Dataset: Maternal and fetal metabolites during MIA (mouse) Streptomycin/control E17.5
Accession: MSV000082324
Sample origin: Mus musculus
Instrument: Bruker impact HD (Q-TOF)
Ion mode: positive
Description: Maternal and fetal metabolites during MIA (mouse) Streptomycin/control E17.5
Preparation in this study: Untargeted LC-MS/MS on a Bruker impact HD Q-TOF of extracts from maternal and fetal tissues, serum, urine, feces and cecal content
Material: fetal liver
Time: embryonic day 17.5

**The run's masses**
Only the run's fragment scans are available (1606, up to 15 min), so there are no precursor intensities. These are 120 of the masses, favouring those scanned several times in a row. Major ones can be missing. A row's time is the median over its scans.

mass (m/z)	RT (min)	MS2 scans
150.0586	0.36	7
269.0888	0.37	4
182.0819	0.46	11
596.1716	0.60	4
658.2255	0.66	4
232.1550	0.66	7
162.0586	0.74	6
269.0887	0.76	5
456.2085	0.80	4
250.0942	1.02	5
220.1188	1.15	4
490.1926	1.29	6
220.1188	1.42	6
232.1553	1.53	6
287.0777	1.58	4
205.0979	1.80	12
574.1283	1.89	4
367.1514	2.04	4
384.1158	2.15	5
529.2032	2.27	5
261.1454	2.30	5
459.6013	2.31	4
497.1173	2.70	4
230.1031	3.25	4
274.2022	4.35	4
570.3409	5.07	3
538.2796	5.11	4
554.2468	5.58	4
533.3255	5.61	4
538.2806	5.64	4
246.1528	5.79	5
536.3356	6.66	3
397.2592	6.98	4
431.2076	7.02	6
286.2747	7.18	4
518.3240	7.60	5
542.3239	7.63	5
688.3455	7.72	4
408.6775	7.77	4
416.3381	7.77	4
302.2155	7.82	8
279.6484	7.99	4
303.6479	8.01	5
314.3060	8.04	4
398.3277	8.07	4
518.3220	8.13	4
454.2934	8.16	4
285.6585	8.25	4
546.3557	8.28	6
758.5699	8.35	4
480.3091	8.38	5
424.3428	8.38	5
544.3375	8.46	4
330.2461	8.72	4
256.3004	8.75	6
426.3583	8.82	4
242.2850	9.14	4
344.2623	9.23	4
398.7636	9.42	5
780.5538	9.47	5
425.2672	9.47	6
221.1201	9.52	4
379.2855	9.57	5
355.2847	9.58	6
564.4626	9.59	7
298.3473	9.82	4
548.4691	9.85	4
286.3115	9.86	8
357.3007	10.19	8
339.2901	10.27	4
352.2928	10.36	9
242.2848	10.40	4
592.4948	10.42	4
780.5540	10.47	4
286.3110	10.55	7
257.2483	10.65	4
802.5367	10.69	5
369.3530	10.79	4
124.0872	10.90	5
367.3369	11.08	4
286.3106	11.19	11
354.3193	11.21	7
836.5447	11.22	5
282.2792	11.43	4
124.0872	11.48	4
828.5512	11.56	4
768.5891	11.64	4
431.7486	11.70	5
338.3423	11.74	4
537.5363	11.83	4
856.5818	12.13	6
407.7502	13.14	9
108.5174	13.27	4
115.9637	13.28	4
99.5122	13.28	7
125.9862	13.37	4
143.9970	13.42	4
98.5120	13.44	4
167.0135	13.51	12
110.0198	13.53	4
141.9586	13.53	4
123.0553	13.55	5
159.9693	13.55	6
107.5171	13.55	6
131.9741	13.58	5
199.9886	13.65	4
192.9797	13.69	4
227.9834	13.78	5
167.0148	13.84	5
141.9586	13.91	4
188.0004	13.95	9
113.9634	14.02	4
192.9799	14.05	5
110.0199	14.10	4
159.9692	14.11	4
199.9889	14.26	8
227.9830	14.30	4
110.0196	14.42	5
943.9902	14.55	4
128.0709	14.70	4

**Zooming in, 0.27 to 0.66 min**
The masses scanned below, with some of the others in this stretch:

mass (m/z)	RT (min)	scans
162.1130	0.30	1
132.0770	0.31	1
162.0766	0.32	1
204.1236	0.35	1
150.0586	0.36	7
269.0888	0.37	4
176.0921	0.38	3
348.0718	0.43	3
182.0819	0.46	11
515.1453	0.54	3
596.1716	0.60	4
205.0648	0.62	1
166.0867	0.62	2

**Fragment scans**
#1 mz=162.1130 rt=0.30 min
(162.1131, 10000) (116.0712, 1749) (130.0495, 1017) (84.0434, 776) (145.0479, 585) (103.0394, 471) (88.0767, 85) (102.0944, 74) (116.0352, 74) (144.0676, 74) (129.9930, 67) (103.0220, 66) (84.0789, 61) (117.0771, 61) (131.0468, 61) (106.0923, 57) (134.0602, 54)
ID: Ion formula C7H16NO3+; adduct and structure open.
Assigned peaks:
162.1131 = C7H16NO3+ precursor
116.0712 = C5H10NO2+ (C2H6O lost)
103.0394 = C4H7O3+ (C3H9N lost)
88.0767 = C4H10NO+ (C3H6O2 lost)
84.0434 = C4H6NO+

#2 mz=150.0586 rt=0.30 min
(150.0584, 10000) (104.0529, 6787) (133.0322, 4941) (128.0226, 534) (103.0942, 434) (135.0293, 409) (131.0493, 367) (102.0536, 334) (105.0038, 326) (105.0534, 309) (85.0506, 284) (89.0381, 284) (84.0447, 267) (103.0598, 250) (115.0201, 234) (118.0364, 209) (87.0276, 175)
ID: [M+H]+ of C5H11NO2S, probably Methionine, CSCCC(N)C(=O)O.
Chance of each structure for C5H11NO2S [M+H]+:
Methionine, CSCCC(N)C(=O)O: 89%
other: 11%
Assigned peaks:
150.0584 = C5H12NO2S+ precursor
133.0322 = C5H9O2S+ (NH3 lost)
104.0529 = C4H10NS+ (CH2O2 lost)
102.0536 = C4H8NO2+ (CH4S lost)

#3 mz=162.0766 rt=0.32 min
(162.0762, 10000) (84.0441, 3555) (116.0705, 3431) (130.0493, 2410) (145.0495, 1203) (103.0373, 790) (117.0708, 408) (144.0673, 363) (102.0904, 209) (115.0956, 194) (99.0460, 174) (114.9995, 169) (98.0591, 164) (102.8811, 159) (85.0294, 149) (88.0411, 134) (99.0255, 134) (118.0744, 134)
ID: C6H12NO4+; most likely C6H11NO4 as [M+H]+. No structure assigned. Likely class: Carboxylic acids and derivatives.
Assigned peaks:
162.0762 = C6H12NO4+ precursor
145.0495 = C6H9O4+ (NH3 lost)
130.0493 = C5H8NO3+ (CH4O lost)
116.0705 = C5H10NO2+ (CH2O2 lost)
98.0591 = C5H8NO+ (CH2O2 + H2O lost)
85.0294 = C4H5O2+ (C2H7NO2 lost)
84.0441 = C4H6NO+ (C2H6O3 lost)

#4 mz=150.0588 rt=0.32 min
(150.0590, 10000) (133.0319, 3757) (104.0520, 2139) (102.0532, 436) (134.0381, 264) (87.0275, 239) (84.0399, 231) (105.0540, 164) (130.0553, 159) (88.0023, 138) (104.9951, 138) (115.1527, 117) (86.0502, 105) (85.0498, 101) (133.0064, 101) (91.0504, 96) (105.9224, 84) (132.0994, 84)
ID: [M+H]+ of C5H11NO2S, probably Methionine, CSCCC(N)C(=O)O. A better scan would help confirm this.
Chance of each structure for C5H11NO2S [M+H]+:
Methionine, CSCCC(N)C(=O)O: 85%
other: 15%
Assigned peaks:
150.0590 = C5H12NO2S+ precursor
133.0319 = C5H9O2S+ (NH3 lost)
104.0520 = C4H10NS+ (CH2O2 lost)
87.0275 = C4H7S+ (CH5NO2 lost)

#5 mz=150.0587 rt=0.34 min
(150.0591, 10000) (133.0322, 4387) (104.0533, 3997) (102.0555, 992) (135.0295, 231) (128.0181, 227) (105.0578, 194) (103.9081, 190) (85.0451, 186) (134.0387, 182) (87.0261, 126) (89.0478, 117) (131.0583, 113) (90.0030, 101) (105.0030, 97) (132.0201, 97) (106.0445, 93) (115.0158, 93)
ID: [M+H]+ of C5H11NO2S: Methionine, CSCCC(N)C(=O)O. Likely class: Carboxylic acids and derivatives.
Chance of each structure for C5H11NO2S [M+H]+:
Methionine, CSCCC(N)C(=O)O: 90%
other: 10%
Assigned peaks:
150.0591 = C5H12NO2S+ precursor
133.0322 = C5H9O2S+ (NH3 lost)
104.0533 = C4H10NS+ (CH2O2 lost)
102.0555 = C4H8NO2+ (CH4S lost)

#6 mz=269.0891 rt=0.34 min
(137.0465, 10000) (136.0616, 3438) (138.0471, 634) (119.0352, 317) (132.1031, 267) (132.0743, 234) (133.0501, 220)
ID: [M+H]+ of C10H12N4O5: Inosine, O=c1nc[nH]c2c1ncn2C1OC(CO)C(O)C1O.
Chance of each structure for C10H12N4O5 [M+H]+:
Inosine, O=c1nc[nH]c2c1ncn2C1OC(CO)C(O)C1O: 91%
other: 9%
Assigned peaks:
137.0465 = C5H5N4O+ from *n1cnc2c(=O)nc[nH]c21
136.0616 = C4H10NO4+

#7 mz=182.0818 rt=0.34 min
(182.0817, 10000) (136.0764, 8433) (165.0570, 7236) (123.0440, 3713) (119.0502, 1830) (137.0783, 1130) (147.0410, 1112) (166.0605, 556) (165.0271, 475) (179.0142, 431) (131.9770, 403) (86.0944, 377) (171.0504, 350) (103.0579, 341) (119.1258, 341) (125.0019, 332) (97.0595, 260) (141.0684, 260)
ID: Neutral formula C9H11NO3 ([M+H]+); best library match Tyrosine, SMILES NC(Cc1ccc(O)cc1)C(=O)O.
Assigned peaks:
182.0817 = C9H12NO3+ precursor
136.0764 = C8H10NO+ (CH2O2 lost)
123.0440 = C7H7O2+ (C2H5NO lost)
119.0502 = C8H7O+ (CH5NO2 lost)

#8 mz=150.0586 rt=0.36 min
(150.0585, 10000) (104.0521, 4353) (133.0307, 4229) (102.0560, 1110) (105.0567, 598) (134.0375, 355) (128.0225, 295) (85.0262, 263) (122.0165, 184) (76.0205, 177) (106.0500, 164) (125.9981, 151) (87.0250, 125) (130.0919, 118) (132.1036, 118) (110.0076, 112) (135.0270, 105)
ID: [M+H]+ of C5H11NO2S: Methionine, CSCCC(N)C(=O)O.
Chance of each structure for C5H11NO2S [M+H]+:
Methionine, CSCCC(N)C(=O)O: 91%
other: 9%
Assigned peaks:
150.0585 = C5H12NO2S+ precursor
133.0307 = C5H9O2S+ (NH3 lost)
104.0521 = C4H10NS+ (CH2O2 lost)
102.0560 = C4H8NO2+ (CH4S lost)
76.0205 = C2H6NS+ (C3H6O2 lost)

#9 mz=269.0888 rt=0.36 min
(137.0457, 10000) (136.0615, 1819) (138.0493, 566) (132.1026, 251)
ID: [M+H]+ of C10H12N4O5: Inosine, O=c1nc[nH]c2c1ncn2C1OC(CO)C(O)C1O. Likely class: Purine nucleosides.
Chance of each structure for C10H12N4O5 [M+H]+:
Inosine, O=c1nc[nH]c2c1ncn2C1OC(CO)C(O)C1O: 91%
other: 9%
Assigned peaks:
137.0457 = C5H5N4O+ from *n1cnc2c(=O)nc[nH]c21
136.0615 = C4H10NO4+

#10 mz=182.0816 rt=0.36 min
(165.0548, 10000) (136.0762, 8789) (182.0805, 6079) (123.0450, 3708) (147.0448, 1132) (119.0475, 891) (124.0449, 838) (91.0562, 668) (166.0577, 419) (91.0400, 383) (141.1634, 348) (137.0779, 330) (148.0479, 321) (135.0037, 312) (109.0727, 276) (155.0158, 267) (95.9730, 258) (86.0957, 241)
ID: Level 2: Tyrosine | C9H11NO3 | [M+H]+ | NC(Cc1ccc(O)cc1)C(=O)O.
Assigned peaks:
182.0805 = C9H12NO3+ precursor
165.0548 = C9H9O3+ (NH3 lost)
147.0448 = C9H7O2+ (H2O + NH3 lost)
136.0762 = C8H10NO+ (CH2O2 lost)
123.0450 = C7H7O2+ (C2H5NO lost)

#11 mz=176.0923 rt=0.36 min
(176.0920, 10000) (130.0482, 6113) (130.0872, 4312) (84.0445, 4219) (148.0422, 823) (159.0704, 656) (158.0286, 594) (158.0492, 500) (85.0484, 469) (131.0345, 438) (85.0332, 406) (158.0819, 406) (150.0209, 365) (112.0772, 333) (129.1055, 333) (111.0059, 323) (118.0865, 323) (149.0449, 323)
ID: Ion formula C7H14NO4+; adduct and structure open. Likely class: Carboxylic acids and derivatives. A better scan would help confirm this.
Assigned peaks:
176.0920 = C7H14NO4+ precursor
158.0819 = C7H12NO3+ (H2O lost)
131.0345 = C5H7O4+ (C2H7N lost)
130.0872 = C6H12NO2+ (CH2O2 lost)
118.0865 = C5H12NO2+ (C2H2O2 lost)
84.0445 = C4H6NO+ (C3H8O3 lost)

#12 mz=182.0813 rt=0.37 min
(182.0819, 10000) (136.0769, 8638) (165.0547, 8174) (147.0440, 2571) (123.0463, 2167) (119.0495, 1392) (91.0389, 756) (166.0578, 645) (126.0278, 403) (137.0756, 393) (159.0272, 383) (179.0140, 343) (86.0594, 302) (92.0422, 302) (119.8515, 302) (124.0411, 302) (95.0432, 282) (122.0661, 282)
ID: [M+H]+ of Tyrosine (C9H11NO3); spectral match. NC(Cc1ccc(O)cc1)C(=O)O.
Assigned peaks:
182.0819 = C9H12NO3+ precursor
165.0547 = C9H9O3+ (NH3 lost)
147.0440 = C9H7O2+ (H2O + NH3 lost)
136.0769 = C8H10NO+ (CH2O2 lost)
119.0495 = C8H7O+ (CH5NO2 lost)

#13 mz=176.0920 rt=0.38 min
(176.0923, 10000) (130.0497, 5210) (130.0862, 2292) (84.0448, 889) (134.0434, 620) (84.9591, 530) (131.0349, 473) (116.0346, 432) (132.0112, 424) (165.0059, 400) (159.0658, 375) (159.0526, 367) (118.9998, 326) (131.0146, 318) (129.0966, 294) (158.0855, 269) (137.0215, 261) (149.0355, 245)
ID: C7H14NO4+; most likely C7H13NO4 as [M+H]+. No structure assigned.
Chance of each structure for C7H13NO4 [M+H]+:
Poly(gamma-ethyl L-glutamate), CCOC(=O)CCC(N)C(=O)O: 15%
other: 85%
Assigned peaks:
176.0923 = C7H14NO4+ precursor
159.0658 = C7H11O4+ (NH3 lost)
134.0434 = C4H8NO4+ (C3H6 lost)
131.0349 = C5H7O4+ (C2H7N lost)
130.0862 = C6H12NO2+ (CH2O2 lost)
130.0497 = C5H8NO3+ (C2H6O lost)
116.0346 = C4H6NO3+ (C3H8O lost)
84.0448 = C4H6NO+ (C3H8O3 lost)

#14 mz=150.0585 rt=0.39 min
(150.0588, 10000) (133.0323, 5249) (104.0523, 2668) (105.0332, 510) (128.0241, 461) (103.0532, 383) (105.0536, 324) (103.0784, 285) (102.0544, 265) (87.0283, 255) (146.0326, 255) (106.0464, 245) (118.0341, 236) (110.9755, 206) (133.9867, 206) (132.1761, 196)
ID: [M+H]+ of C5H11NO2S, probably Methionine, CSCCC(N)C(=O)O. Likely class: Carboxylic acids and derivatives. A better scan would help confirm this.
Chance of each structure for C5H11NO2S [M+H]+:
Methionine, CSCCC(N)C(=O)O: 85%
other: 15%
Assigned peaks:
150.0588 = C5H12NO2S+ precursor
133.0323 = C5H9O2S+ (NH3 lost)
104.0523 = C4H10NS+ (CH2O2 lost)
102.0544 = C4H8NO2+ (CH4S lost)

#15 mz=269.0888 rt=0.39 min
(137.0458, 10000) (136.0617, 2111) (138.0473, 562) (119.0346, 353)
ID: [M+H]+ of C10H12N4O5: Inosine, O=c1nc[nH]c2c1ncn2C1OC(CO)C(O)C1O. Likely class: Purine nucleosides.
Chance of each structure for C10H12N4O5 [M+H]+:
Inosine, O=c1nc[nH]c2c1ncn2C1OC(CO)C(O)C1O: 91%
other: 9%
Assigned peaks:
137.0458 = C5H5N4O+ from *n1cnc2c(=O)nc[nH]c21
136.0617 = C4H10NO4+

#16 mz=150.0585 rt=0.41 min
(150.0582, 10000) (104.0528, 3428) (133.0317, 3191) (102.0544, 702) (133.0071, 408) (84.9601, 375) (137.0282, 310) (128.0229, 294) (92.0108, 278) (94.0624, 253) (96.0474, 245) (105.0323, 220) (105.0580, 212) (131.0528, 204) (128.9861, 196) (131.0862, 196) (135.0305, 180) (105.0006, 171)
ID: [M+H]+ of C5H11NO2S, probably Methionine, CSCCC(N)C(=O)O. A better scan would help confirm this.
Chance of each structure for C5H11NO2S [M+H]+:
Methionine, CSCCC(N)C(=O)O: 85%
other: 15%
Assigned peaks:
150.0582 = C5H12NO2S+ precursor
133.0317 = C5H9O2S+ (NH3 lost)
105.0006 = C3H5O2S+ (C2H7N lost)
104.0528 = C4H10NS+ (CH2O2 lost)
102.0544 = C4H8NO2+ (CH4S lost)

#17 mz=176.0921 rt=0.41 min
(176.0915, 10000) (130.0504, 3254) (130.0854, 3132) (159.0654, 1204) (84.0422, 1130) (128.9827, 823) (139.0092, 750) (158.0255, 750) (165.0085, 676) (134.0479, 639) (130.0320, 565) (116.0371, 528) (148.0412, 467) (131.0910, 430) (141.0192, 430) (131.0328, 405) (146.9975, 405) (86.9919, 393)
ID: C7H14NO4+; most likely C7H13NO4 as [M+H]+. No structure assigned.

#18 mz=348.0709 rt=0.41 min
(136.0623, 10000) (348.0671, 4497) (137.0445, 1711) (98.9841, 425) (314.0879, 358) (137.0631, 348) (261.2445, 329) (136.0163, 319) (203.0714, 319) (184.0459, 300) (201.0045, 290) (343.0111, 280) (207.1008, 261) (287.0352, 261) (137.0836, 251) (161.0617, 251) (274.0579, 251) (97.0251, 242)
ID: C10H15N5O7P+; most likely C10H14N5O7P as [M+H]+. No structure assigned.
Chance of each structure for C10H14N5O7P [M+H]+:
2'-Adenylic acid, Nc1ncnc2c1ncn2C1OC(CO)C(O)C1OP(=O)(O)O: 25%
3'-AMP, Nc1ncnc2c1ncn2C1OC(CO)C(OP(=O)(O)O)C1O: 9%
adenosine 5'-monophosphate, Nc1ncnc2c1ncn2C1OC(COP(=O)(O)O)C(O)C1O: 5%
N=c1ncn(C2OC(COP(=O)(O)O)C(O)C2O)c2nc[nH]c12: 5%
other: 56%

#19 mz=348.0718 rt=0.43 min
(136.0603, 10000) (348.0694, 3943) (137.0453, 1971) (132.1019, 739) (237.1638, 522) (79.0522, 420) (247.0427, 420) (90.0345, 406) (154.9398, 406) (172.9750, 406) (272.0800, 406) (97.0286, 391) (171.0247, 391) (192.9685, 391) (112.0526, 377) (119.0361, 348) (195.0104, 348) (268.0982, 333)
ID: [M+H]+ of C10H14N5O7P; best candidate, uncertain: adenosine 5'-monophosphate, Nc1ncnc2c1ncn2C1OC(COP(=O)(O)O)C(O)C1O.
Chance of each structure for C10H14N5O7P [M+H]+:
adenosine 5'-monophosphate, Nc1ncnc2c1ncn2C1OC(COP(=O)(O)O)C(O)C1O: 62%
2'-Adenylic acid, Nc1ncnc2c1ncn2C1OC(CO)C(O)C1OP(=O)(O)O: 10%
N=C1N=CN=C2N(C3OC(CO)C(O)C3O)C=NC12P(=O)(O)O: 9%
3'-AMP, Nc1ncnc2c1ncn2C1OC(CO)C(OP(=O)(O)O)C1O: 6%
7-(5-O-phosphono-ribofuranosyl)-7H-purin-2-amine, N=c1nc2ncn(C3OC(COP(=O)(O)O)C(O)C3O)c2c[nH]1: 4%
other: 9%
Assigned peaks:
348.0694 = C10H15N5O7P+ precursor
172.9750 = C4H2N2O4P+
90.0345 = C6H4N+

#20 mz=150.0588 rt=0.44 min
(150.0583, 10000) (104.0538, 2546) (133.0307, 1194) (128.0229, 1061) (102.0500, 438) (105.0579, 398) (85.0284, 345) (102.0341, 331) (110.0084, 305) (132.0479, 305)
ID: [M+H]+ of C5H11NO2S, probably Methionine, CSCCC(N)C(=O)O. Likely class: Carboxylic acids and derivatives.
Chance of each structure for C5H11NO2S [M+H]+:
Methionine, CSCCC(N)C(=O)O: 86%
other: 14%
Assigned peaks:
150.0583 = C5H12NO2S+ precursor
133.0307 = C5H9O2S+ (NH3 lost)
132.0479 = C5H10NOS+ (H2O lost)
104.0538 = C4H10NS+ (CH2O2 lost)
85.0284 = C4H5O2+

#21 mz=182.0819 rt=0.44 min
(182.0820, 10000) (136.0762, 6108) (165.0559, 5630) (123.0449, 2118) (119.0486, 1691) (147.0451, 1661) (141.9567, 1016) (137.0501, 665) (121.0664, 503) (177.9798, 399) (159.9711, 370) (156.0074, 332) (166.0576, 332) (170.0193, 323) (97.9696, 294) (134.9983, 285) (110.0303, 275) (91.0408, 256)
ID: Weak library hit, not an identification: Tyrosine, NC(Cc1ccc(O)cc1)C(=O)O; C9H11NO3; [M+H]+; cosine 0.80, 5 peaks. Formula candidates: C9H12NO3+, score 0.94. Top candidate: [M+H]+ of C9H11NO3. If C9H12NO3+: fragment formulas: 165.0559 C9H9O3+, 147.0451 C9H7O2+, 136.0762 C8H10NO+, 123.0449 C7H7O2+, 119.0486 C8H7O+. Precursor loses NH3 to 165.0559, H2O + NH3 to 147.0451, CH2O2 to 136.0762.

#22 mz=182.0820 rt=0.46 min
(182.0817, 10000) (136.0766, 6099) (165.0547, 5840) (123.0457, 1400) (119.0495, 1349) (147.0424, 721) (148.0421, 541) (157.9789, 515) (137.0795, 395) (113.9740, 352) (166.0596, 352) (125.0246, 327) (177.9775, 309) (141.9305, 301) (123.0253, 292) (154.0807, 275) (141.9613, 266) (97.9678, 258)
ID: [M+H]+ of C9H11NO3: Tyrosine, NC(Cc1ccc(O)cc1)C(=O)O. A better scan would help confirm this.
Chance of each structure for C9H11NO3 [M+H]+:
Tyrosine, NC(Cc1ccc(O)cc1)C(=O)O: 91%
other: 9%
Assigned peaks:
182.0817 = C9H12NO3+ precursor
165.0547 = C9H9O3+ (NH3 lost)
136.0766 = C8H10NO+ tyrosine immonium
125.0246 = C6H5O3+ (C3H7N lost)
119.0495 = C8H7O+ (CH5NO2 lost)

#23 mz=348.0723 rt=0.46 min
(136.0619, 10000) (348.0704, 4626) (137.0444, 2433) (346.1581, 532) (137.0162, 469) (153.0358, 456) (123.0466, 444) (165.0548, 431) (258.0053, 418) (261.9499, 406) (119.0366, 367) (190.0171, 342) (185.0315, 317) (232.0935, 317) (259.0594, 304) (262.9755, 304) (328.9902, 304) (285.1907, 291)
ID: C10H15N5O7P+; most likely C10H14N5O7P as [M+H]+. No structure assigned.
Chance of each structure for C10H14N5O7P [M+H]+:
2'-Adenylic acid, Nc1ncnc2c1ncn2C1OC(CO)C(O)C1OP(=O)(O)O: 14%
adenosine 5'-monophosphate, Nc1ncnc2c1ncn2C1OC(COP(=O)(O)O)C(O)C1O: 5%
3'-AMP, Nc1ncnc2c1ncn2C1OC(CO)C(OP(=O)(O)O)C1O: 4%
other: 77%

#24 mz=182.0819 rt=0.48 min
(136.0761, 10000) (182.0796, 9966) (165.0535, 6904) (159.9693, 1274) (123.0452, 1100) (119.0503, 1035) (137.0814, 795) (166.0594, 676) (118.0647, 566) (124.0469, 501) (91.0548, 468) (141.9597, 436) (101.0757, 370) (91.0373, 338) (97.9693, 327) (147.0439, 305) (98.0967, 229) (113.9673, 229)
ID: C9H11NO3, seen as [M+H]+. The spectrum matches Tyrosine, NC(Cc1ccc(O)cc1)C(=O)O (MSI level 2).
Assigned peaks:
182.0796 = C9H12NO3+ precursor
165.0535 = C9H9O3+ (NH3 lost)
147.0439 = C9H7O2+ (H2O + NH3 lost)
136.0761 = C8H10NO+ (CH2O2 lost)
123.0452 = C7H7O2+ (C2H5NO lost)
119.0503 = C8H7O+ (CH5NO2 lost)
91.0548 = C7H7+ (C2H5NO3 lost)

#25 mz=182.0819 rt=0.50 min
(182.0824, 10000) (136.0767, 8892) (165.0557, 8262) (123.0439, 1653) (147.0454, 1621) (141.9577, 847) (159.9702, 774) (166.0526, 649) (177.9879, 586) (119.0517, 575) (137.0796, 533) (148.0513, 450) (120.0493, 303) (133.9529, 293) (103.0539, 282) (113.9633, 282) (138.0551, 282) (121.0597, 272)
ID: Putatively Tyrosine (C9H11NO3, [M+H]+): NC(Cc1ccc(O)cc1)C(=O)O.
Assigned peaks:
182.0824 = C9H12NO3+ precursor
165.0557 = C9H9O3+ (NH3 lost)
136.0767 = C8H10NO+ (CH2O2 lost)
123.0439 = C7H7O2+ (C2H5NO lost)

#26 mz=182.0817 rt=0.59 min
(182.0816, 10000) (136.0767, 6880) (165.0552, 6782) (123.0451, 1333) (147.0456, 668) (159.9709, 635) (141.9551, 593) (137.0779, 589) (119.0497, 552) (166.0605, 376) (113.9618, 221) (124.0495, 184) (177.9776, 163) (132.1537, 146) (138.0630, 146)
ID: Putatively Tyrosine (C9H11NO3, [M+H]+): NC(Cc1ccc(O)cc1)C(=O)O.
Assigned peaks:
182.0816 = C9H12NO3+ precursor
165.0552 = C9H9O3+ (NH3 lost)
136.0767 = C8H10NO+ (CH2O2 lost)
123.0451 = C7H7O2+ (C2H5NO lost)
119.0497 = C8H7O+ (CH5NO2 lost)

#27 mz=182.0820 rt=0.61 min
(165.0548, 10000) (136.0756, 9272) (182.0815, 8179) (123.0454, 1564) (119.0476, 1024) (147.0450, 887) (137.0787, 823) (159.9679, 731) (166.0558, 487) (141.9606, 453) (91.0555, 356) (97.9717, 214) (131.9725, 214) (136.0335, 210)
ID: [M+H]+, C9H11NO3, NC(Cc1ccc(O)cc1)C(=O)O, Tyrosine [level 2].
Assigned peaks:
182.0815 = C9H12NO3+ precursor
165.0548 = C9H9O3+ (NH3 lost)
147.0450 = C9H7O2+ (H2O + NH3 lost)
136.0756 = C8H10NO+ (CH2O2 lost)
91.0555 = C7H7+ (C2H5NO3 lost)

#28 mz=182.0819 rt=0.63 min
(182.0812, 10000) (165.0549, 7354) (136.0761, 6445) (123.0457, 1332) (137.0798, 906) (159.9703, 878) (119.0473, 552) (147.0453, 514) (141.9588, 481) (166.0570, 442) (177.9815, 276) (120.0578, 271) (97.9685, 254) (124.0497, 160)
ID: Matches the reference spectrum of Tyrosine. Formula C9H11NO3, ion [M+H]+, structure NC(Cc1ccc(O)cc1)C(=O)O.
Assigned peaks:
182.0812 = C9H12NO3+ precursor
165.0549 = C9H9O3+ (NH3 lost)
147.0453 = C9H7O2+ (H2O + NH3 lost)
136.0761 = C8H10NO+ (CH2O2 lost)

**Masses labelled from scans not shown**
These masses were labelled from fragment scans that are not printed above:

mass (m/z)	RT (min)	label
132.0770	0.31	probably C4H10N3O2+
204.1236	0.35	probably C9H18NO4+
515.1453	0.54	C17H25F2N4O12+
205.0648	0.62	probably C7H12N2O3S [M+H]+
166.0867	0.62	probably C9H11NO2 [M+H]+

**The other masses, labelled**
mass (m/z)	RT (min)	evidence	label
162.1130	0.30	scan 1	C7H16NO3+
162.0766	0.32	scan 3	probably C6H11NO4 [M+H]+
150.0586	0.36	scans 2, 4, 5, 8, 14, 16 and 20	likely Methionine, C5H11NO2S [M+H]+
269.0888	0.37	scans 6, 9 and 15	Inosine, C10H12N4O5 [M+H]+
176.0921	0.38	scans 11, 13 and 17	probably C7H13NO4 [M+H]+
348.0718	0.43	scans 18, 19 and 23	tentatively adenosine 5'-monophosphate, C10H14N5O7P [M+H]+
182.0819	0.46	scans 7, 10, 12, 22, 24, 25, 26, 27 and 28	putatively Tyrosine, C9H11NO3 [M+H]+
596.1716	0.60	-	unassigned